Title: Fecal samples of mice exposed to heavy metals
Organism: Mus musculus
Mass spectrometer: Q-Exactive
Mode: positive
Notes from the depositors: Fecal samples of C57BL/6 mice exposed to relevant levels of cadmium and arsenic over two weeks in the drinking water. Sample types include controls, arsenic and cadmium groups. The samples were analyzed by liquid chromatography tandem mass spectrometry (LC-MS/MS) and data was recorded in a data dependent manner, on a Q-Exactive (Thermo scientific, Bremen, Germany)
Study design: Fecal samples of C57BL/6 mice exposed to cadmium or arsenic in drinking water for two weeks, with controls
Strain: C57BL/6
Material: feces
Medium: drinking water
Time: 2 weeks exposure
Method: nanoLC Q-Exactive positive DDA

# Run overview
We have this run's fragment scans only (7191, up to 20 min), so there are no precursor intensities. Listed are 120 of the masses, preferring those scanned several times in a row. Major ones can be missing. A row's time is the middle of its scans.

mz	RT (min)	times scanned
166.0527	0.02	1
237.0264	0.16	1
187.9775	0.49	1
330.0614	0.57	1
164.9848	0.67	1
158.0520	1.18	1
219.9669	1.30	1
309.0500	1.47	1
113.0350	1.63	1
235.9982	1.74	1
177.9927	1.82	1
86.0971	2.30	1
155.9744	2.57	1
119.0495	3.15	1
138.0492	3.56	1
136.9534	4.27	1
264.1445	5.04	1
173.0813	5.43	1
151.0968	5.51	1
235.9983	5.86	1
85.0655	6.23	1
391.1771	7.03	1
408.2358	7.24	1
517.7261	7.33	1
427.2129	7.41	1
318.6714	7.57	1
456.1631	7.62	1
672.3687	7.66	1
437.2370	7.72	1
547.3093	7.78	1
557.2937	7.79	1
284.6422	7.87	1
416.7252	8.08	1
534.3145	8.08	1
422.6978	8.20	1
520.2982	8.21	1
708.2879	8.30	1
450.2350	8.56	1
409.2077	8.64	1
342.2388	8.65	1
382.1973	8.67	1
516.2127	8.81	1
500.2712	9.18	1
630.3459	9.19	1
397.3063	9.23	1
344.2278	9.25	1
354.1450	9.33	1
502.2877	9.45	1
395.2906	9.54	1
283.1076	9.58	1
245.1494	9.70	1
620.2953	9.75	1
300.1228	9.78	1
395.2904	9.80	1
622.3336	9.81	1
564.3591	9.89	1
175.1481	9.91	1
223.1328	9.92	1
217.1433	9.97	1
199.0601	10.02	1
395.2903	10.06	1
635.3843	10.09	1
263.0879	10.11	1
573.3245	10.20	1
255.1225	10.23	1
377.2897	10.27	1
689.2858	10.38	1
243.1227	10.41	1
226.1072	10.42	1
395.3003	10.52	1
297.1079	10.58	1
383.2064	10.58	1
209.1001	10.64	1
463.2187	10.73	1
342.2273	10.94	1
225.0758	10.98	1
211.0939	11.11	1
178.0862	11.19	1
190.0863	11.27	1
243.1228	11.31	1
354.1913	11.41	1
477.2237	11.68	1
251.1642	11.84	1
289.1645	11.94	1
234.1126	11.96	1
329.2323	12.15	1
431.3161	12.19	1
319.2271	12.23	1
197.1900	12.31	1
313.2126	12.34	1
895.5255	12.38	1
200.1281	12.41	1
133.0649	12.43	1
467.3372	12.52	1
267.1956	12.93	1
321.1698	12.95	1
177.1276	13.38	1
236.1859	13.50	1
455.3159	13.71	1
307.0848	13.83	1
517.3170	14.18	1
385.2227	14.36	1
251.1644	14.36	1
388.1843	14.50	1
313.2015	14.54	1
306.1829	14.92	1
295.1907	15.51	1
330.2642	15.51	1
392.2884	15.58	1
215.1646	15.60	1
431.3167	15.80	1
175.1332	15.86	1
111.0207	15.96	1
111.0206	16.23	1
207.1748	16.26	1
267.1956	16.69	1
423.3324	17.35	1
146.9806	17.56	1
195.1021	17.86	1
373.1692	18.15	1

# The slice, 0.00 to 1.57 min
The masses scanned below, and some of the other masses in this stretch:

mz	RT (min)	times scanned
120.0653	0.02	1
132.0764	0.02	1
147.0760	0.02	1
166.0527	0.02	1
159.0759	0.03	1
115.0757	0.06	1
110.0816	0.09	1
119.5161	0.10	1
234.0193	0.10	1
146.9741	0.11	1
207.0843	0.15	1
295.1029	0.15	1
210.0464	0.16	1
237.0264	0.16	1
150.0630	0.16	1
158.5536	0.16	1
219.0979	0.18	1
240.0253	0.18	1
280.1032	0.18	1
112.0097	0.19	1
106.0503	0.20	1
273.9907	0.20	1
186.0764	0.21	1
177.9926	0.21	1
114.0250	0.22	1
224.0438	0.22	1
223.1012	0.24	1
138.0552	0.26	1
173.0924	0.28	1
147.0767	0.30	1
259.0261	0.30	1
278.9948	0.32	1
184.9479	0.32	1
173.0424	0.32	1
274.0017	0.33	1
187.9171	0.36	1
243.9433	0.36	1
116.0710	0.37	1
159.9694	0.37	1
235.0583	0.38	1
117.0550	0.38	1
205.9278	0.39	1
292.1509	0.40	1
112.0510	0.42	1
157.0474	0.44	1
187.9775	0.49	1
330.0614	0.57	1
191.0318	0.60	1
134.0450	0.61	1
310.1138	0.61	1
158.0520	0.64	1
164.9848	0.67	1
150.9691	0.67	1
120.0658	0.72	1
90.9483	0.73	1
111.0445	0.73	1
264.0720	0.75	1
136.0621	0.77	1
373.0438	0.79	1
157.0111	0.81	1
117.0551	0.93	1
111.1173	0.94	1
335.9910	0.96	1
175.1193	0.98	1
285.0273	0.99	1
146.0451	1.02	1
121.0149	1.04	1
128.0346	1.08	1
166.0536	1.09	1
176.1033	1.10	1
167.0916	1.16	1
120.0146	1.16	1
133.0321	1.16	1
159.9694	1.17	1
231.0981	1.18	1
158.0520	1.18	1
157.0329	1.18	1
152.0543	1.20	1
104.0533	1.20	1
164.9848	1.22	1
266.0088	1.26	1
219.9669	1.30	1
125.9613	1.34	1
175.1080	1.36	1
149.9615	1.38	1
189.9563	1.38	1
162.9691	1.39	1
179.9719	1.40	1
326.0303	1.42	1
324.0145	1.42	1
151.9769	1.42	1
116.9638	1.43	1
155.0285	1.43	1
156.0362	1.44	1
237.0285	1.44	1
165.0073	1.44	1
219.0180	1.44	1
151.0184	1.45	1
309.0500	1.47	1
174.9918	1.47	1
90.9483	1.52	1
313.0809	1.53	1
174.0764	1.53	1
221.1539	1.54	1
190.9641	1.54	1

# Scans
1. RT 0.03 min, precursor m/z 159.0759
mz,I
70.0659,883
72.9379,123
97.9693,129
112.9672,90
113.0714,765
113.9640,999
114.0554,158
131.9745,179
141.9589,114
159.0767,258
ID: Best ion formula, uncertain: C6H11N2O3+.
Fragment ions: 70.0659 C4H8N+ | 113.0714 C5H9N2O+ | 114.0554 C5H8NO2+ | 159.0767 C6H11N2O3+ (precursor)

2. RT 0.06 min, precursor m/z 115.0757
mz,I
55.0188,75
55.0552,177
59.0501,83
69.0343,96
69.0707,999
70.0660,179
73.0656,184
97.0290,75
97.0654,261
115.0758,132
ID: Losses from the precursor: H2O to 97.0654, C2H2O to 73.0656, CH2O2 to 69.0707, C2H4O2 to 55.0552. Low-mass fragments fit 97.0654 C6H9O+, 73.0656 C4H9O+, 70.0660 C4H8N+, 69.0707 C5H9+, 69.0343 C4H5O+, 59.0501 C3H7O+, 55.0552 C4H7+, 55.0188 C3H3O+.

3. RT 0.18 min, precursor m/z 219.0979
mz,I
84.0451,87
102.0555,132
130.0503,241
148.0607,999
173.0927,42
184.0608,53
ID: [M+H]+ of C8H14N2O5; probably Alanine glutamate, CC(N)C(=O)NC(CCC(=O)O)C(=O)O or a near isomer. Likely class: Carboxylic acids and derivatives.
Fragment ions: 84.0451 C4H6NO+ | 102.0555 C4H8NO2+ | 130.0503 C5H8NO3+ | 148.0607 C5H10NO4+ | 173.0927 C7H13N2O3+ | 184.0608 C8H10NO4+

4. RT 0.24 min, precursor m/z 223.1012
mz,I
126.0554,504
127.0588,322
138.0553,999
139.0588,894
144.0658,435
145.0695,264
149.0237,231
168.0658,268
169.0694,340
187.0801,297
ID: [M+H]+ of C8H15NO6; probably N-acetylglucosamine, CC(=O)NC1C(O)OC(CO)C(O)C1O or a near isomer. Likely class: Organooxygen compounds. What was isolated is the M+1 isotope of that ion.

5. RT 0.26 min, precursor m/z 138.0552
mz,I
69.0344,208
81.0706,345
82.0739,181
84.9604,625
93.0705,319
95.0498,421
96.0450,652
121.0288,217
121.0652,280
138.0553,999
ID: Composition C7H8NO2+; not identified further. Much of the strong signal is not assigned to this ion.

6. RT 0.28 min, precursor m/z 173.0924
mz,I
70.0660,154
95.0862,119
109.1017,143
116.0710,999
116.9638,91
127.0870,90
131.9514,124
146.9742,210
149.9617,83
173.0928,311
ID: Tentatively Glycyl-L-proline, NCC(=O)N1CCCC1C(=O)O or a related isomer (C7H12N2O3, [M+H]+). Likely class: Carboxylic acids and derivatives.
Fragment ions: 70.0660 C4H8N+ | 116.0710 C5H10NO2+ | 127.0870 C6H11N2O+ | 173.0928 C7H13N2O3+ (precursor)

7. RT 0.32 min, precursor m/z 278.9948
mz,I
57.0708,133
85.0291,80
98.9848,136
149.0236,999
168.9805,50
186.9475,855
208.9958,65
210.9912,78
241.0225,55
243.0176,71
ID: Low-mass fragments fit 57.0708 C4H9+. Candidate ion formulas, none certain: C6H8N4O5PS+ 0.09.

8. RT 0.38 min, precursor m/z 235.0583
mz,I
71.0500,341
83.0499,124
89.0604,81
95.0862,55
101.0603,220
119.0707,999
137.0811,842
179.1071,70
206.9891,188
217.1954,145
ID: Losses from the precursor: H3PO4 to 137.0811. Low-mass fragments fit 101.0603 C5H9O2+, 95.0862 C7H11+, 89.0604 C4H9O2+, 83.0499 C5H7O+, 71.0500 C4H7O+. Candidate ion formulas, none certain: C7H16KO6+ 0.11.

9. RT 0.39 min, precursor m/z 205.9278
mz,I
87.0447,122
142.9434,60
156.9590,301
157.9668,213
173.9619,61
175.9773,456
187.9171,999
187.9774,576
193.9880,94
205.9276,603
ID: Reads as inorganic or metal-containing ion.

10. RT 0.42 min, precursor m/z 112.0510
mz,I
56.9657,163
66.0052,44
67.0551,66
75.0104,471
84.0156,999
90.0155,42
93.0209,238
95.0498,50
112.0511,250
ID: C4H6N3O+; most likely C4H5N3O as [M+H]+. No structure assigned. Much of the strong signal is not assigned to this ion.

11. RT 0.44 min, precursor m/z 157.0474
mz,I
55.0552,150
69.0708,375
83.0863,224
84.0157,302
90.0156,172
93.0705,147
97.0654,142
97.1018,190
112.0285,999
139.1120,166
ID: Low-mass fragments fit 55.0552 C4H7+.

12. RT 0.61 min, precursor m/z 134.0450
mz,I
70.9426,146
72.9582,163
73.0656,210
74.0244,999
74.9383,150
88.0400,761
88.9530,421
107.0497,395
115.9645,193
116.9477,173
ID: [M+H]+ of C4H7NO4, probably Aspartic acid, NC(CC(=O)O)C(=O)O. Much of the strong signal is not assigned to this ion.

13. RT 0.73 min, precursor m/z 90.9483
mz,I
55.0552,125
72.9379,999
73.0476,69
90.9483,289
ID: Losses from the precursor: H2O to 72.9379.

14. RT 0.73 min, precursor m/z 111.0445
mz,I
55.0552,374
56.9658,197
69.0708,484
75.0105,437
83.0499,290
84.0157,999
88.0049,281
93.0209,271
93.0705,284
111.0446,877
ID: Best ion formula, uncertain: C6H7O2+. A better scan would help confirm this. Much of the strong signal is not assigned to this ion.

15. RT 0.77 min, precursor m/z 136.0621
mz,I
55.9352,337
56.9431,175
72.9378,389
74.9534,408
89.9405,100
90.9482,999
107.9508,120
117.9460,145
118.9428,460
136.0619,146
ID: Best ion formula, uncertain: C5H6N5+. Much of the strong signal is not assigned to this ion.

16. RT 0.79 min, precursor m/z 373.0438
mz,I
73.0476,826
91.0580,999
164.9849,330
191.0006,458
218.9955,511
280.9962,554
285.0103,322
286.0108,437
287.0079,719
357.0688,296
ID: Unknown.

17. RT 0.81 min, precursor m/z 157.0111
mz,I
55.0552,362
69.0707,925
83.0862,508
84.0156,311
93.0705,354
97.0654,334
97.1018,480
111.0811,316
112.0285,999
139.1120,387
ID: Unknown.

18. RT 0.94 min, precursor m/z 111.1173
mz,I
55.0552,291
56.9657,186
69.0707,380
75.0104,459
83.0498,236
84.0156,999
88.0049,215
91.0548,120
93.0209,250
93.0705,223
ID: Best ion formula, uncertain: C8H15+. Much of the strong signal is not assigned to this ion.

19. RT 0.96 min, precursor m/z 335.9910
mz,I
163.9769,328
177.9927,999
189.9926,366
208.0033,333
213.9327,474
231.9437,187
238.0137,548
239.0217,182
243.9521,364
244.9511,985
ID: Reads as inorganic or metal-containing ion.

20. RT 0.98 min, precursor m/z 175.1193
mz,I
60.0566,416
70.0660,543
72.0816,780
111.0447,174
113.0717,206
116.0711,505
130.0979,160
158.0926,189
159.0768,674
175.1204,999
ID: [M+H]+ of C6H14N4O2, probably Arginine, NC(N)=NCCCC(N)C(=O)O.
Fragment ions: 70.0660 C4H8N+ | 72.0816 C4H10N+ | 113.0717 C5H9N2O+ | 116.0711 C5H10NO2+ | 130.0979 C5H12N3O+ | 158.0926 C6H12N3O2+ | 175.1204 C6H15N4O2+ (precursor)
Chance of each structure for C6H14N4O2 [M+H]+: Arginine, NC(N)=NCCCC(N)C(=O)O 81% | other 19%

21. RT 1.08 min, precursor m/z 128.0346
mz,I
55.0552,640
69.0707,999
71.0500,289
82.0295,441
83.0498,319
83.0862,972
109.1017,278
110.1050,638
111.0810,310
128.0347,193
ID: Best ion formula, uncertain: C5H6NO3+. This spectrum alone may not be enough to confirm it. Much of the strong signal is not assigned to this ion.

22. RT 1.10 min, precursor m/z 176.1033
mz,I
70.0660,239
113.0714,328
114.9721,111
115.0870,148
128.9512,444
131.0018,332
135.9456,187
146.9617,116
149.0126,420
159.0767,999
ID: [M+H]+ of C6H13N3O3; best candidate, uncertain: Citrulline, NC(=O)NCCCC(N)C(=O)O. A better scan would help confirm this.
Fragment ions: 70.0660 C4H8N+ | 113.0714 C5H9N2O+ | 115.0870 C5H11N2O+ | 159.0767 C6H11N2O3+
Chance of each structure for C6H13N3O3 [M+H]+: Citrulline, NC(=O)NCCCC(N)C(=O)O 54% | other 46%

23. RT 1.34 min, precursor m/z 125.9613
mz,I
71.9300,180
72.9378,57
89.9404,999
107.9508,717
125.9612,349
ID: Reads as inorganic or metal-containing ion.

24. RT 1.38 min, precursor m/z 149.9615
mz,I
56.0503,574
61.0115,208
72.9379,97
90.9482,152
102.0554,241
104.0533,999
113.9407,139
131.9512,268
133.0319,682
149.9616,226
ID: Reads as inorganic or metal-containing ion. A better scan would help confirm this.

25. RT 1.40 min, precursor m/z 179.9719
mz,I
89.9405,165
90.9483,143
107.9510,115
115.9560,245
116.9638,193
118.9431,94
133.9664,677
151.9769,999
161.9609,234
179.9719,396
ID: Reads as inorganic or metal-containing ion.

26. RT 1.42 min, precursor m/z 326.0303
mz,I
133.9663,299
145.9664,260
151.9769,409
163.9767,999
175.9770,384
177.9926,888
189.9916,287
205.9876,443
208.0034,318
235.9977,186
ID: Reads as inorganic or metal-containing ion.

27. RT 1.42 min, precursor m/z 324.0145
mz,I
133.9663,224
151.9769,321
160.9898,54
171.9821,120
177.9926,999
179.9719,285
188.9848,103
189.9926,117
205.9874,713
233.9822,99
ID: Reads as inorganic or metal-containing ion.

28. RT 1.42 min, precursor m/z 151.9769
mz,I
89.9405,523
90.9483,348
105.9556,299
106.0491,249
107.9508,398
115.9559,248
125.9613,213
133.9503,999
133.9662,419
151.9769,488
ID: Losses from the precursor: H2O to 133.9662, 2 H2O to 115.9559.

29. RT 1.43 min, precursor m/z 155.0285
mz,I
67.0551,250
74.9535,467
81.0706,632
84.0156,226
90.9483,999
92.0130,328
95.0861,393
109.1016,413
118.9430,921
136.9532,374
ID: Low-mass fragments fit 67.0551 C5H7+.

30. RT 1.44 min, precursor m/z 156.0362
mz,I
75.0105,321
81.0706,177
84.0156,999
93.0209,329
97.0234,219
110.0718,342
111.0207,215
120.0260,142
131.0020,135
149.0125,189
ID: Low-mass fragments fit 81.0706 C6H9+.

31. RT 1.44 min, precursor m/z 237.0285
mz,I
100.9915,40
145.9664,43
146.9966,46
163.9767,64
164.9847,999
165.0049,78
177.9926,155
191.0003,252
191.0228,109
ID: Reads as metal adduct ion.

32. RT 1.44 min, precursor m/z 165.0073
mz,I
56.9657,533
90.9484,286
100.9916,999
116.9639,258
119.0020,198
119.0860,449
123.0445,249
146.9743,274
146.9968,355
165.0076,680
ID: Likely calcium adduct ion: CaC4H8NO2Na+.

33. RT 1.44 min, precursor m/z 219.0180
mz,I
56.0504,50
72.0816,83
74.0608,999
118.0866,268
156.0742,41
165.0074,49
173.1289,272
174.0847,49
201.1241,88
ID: No confident match or formula.

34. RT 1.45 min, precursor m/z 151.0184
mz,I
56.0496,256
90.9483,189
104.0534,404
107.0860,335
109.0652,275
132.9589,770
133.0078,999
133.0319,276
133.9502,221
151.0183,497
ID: Losses from the precursor: H2O to 133.0078. Low-mass fragments fit 56.0496 C3H6N+.

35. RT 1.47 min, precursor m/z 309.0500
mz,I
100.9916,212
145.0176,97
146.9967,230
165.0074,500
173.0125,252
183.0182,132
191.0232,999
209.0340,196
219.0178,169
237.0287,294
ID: Reads as metal adduct ion.

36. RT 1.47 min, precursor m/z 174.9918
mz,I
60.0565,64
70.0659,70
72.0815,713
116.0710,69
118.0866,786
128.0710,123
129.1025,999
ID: No confident match or formula.

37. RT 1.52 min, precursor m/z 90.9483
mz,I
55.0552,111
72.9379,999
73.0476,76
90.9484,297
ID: Losses from the precursor: H2O to 72.9379.

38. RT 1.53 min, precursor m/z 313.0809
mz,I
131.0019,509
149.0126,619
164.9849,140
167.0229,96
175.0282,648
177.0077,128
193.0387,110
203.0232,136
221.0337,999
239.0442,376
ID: Reads as metal adduct ion. A better scan would help confirm this.

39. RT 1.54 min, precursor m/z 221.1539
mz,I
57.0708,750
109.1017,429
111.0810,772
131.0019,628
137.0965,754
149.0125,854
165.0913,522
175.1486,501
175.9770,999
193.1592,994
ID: Composition C14H21O2+; not identified further.
Fragment ions: 57.0708 C4H9+ | 109.1017 C8H13+ | 111.0810 C7H11O+ | 137.0965 C9H13O+ | 165.0913 C10H13O2+ | 175.1486 C13H19+ | 193.1592 C13H21O+

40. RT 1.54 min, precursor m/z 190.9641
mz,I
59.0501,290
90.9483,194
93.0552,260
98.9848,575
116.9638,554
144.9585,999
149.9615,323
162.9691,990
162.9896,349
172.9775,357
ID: Reads as inorganic or metal-containing ion.

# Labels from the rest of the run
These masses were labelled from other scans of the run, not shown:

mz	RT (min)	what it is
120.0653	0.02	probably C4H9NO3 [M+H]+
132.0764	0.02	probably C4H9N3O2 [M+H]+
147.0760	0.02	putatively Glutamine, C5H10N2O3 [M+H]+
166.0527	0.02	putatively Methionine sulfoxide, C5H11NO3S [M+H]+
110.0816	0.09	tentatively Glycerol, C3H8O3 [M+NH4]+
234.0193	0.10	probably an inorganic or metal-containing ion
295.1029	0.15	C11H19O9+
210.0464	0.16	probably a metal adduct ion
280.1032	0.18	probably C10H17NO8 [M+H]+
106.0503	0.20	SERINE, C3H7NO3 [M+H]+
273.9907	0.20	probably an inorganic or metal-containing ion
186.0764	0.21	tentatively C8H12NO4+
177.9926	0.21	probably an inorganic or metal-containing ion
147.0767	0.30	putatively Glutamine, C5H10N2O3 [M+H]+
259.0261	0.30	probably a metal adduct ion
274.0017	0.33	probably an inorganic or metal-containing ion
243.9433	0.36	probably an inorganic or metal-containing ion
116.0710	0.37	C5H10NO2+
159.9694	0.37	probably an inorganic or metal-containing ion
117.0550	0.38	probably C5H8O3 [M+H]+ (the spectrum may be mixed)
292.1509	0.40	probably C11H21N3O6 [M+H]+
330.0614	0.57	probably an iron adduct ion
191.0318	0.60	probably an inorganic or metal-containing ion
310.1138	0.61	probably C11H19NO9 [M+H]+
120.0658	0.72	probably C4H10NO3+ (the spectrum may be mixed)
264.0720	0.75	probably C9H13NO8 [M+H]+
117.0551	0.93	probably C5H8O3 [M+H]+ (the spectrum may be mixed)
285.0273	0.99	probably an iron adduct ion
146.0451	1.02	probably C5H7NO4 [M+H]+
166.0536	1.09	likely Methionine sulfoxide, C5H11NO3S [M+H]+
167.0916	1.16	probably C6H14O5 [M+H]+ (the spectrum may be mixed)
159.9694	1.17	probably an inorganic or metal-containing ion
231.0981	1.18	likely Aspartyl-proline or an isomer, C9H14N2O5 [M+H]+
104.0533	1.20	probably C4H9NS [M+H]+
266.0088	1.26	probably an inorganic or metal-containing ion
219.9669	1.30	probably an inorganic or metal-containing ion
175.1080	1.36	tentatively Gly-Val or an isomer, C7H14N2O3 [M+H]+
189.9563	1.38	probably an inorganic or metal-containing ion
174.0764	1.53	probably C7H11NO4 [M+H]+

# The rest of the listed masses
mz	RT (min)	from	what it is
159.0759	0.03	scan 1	tentatively C6H11N2O3+
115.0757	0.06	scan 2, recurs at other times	not assigned (perhaps background, or a peak's tail)
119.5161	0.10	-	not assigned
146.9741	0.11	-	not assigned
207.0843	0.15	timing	probably [2M+Na]+ of the molecule that gives 110.0816 (tentatively Glycerol)
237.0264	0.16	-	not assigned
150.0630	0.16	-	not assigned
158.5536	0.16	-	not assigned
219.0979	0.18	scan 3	likely Alanine glutamate or an isomer, C8H14N2O5 [M+H]+
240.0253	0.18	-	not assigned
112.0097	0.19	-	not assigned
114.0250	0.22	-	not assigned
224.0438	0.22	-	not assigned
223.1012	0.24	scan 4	perhaps an isotope peak of C8H16NO6+
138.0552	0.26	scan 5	probably C7H8NO2+ (the spectrum may be mixed)
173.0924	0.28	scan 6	tentatively Glycyl-L-proline or an isomer, C7H12N2O3 [M+H]+
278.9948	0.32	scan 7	not assigned
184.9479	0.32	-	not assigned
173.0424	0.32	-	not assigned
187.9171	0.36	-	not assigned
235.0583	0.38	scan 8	not assigned
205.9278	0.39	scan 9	probably an inorganic or metal-containing ion
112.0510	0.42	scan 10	probably C4H5N3O [M+H]+ (the spectrum may be mixed)
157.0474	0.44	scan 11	not assigned
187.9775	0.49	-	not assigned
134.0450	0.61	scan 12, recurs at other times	likely Aspartic acid, C4H7NO4 [M+H]+ (the spectrum may be mixed) (perhaps background, or a peak's tail)
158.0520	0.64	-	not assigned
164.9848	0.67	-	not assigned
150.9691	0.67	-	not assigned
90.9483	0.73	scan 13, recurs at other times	not assigned (perhaps background, or a peak's tail)
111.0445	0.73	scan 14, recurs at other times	tentatively C6H7O2+ (the spectrum may be mixed) (perhaps background, or a peak's tail)
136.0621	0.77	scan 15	tentatively C5H6N5+ (the spectrum may be mixed)
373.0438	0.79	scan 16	not assigned
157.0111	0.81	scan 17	not assigned
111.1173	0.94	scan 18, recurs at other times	tentatively C8H15+ (the spectrum may be mixed) (perhaps background, or a peak's tail)
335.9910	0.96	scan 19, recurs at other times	probably an inorganic or metal-containing ion (perhaps background, or a peak's tail)
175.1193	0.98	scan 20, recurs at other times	likely Arginine, C6H14N4O2 [M+H]+ (perhaps background, or a peak's tail)
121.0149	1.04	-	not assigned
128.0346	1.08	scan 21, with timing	probably [M+H-H2O]+ of the molecule that gives 146.0451 (C5H7NO4)
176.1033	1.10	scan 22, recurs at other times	tentatively Citrulline, C6H13N3O3 [M+H]+ (perhaps background, or a peak's tail)
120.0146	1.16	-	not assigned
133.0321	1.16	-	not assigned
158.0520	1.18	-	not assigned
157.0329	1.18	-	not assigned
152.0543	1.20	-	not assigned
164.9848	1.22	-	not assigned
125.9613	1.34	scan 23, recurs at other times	probably an inorganic or metal-containing ion (perhaps background, or a peak's tail)
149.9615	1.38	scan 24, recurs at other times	probably an inorganic or metal-containing ion (perhaps background, or a peak's tail)
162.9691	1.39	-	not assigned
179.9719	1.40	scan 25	probably an inorganic or metal-containing ion
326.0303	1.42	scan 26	probably an inorganic or metal-containing ion
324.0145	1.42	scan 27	probably an inorganic or metal-containing ion
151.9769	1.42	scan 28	not assigned
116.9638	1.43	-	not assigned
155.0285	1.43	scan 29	not assigned
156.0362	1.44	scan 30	not assigned
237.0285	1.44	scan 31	probably a metal adduct ion
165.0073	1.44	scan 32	probably a calcium adduct ion
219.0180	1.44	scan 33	not assigned
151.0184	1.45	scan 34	not assigned
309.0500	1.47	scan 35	probably a metal adduct ion
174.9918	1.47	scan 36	not assigned
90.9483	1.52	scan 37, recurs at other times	not assigned (perhaps background, or a peak's tail)
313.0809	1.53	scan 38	probably a metal adduct ion
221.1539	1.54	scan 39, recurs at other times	C14H21O2+ (perhaps background, or a peak's tail)
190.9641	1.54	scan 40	probably an inorganic or metal-containing ion

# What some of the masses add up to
- At 0.09 min, 2 masses probably come from one molecule, tentatively Glycerol (C3H8O3): 110.0816 [M+NH4]+ and 207.0843 [2M+Na]+.
- At 1.02 min, 2 masses probably come from one molecule, C5H7NO4: 146.0451 [M+H]+ and 128.0346 [M+H-H2O]+.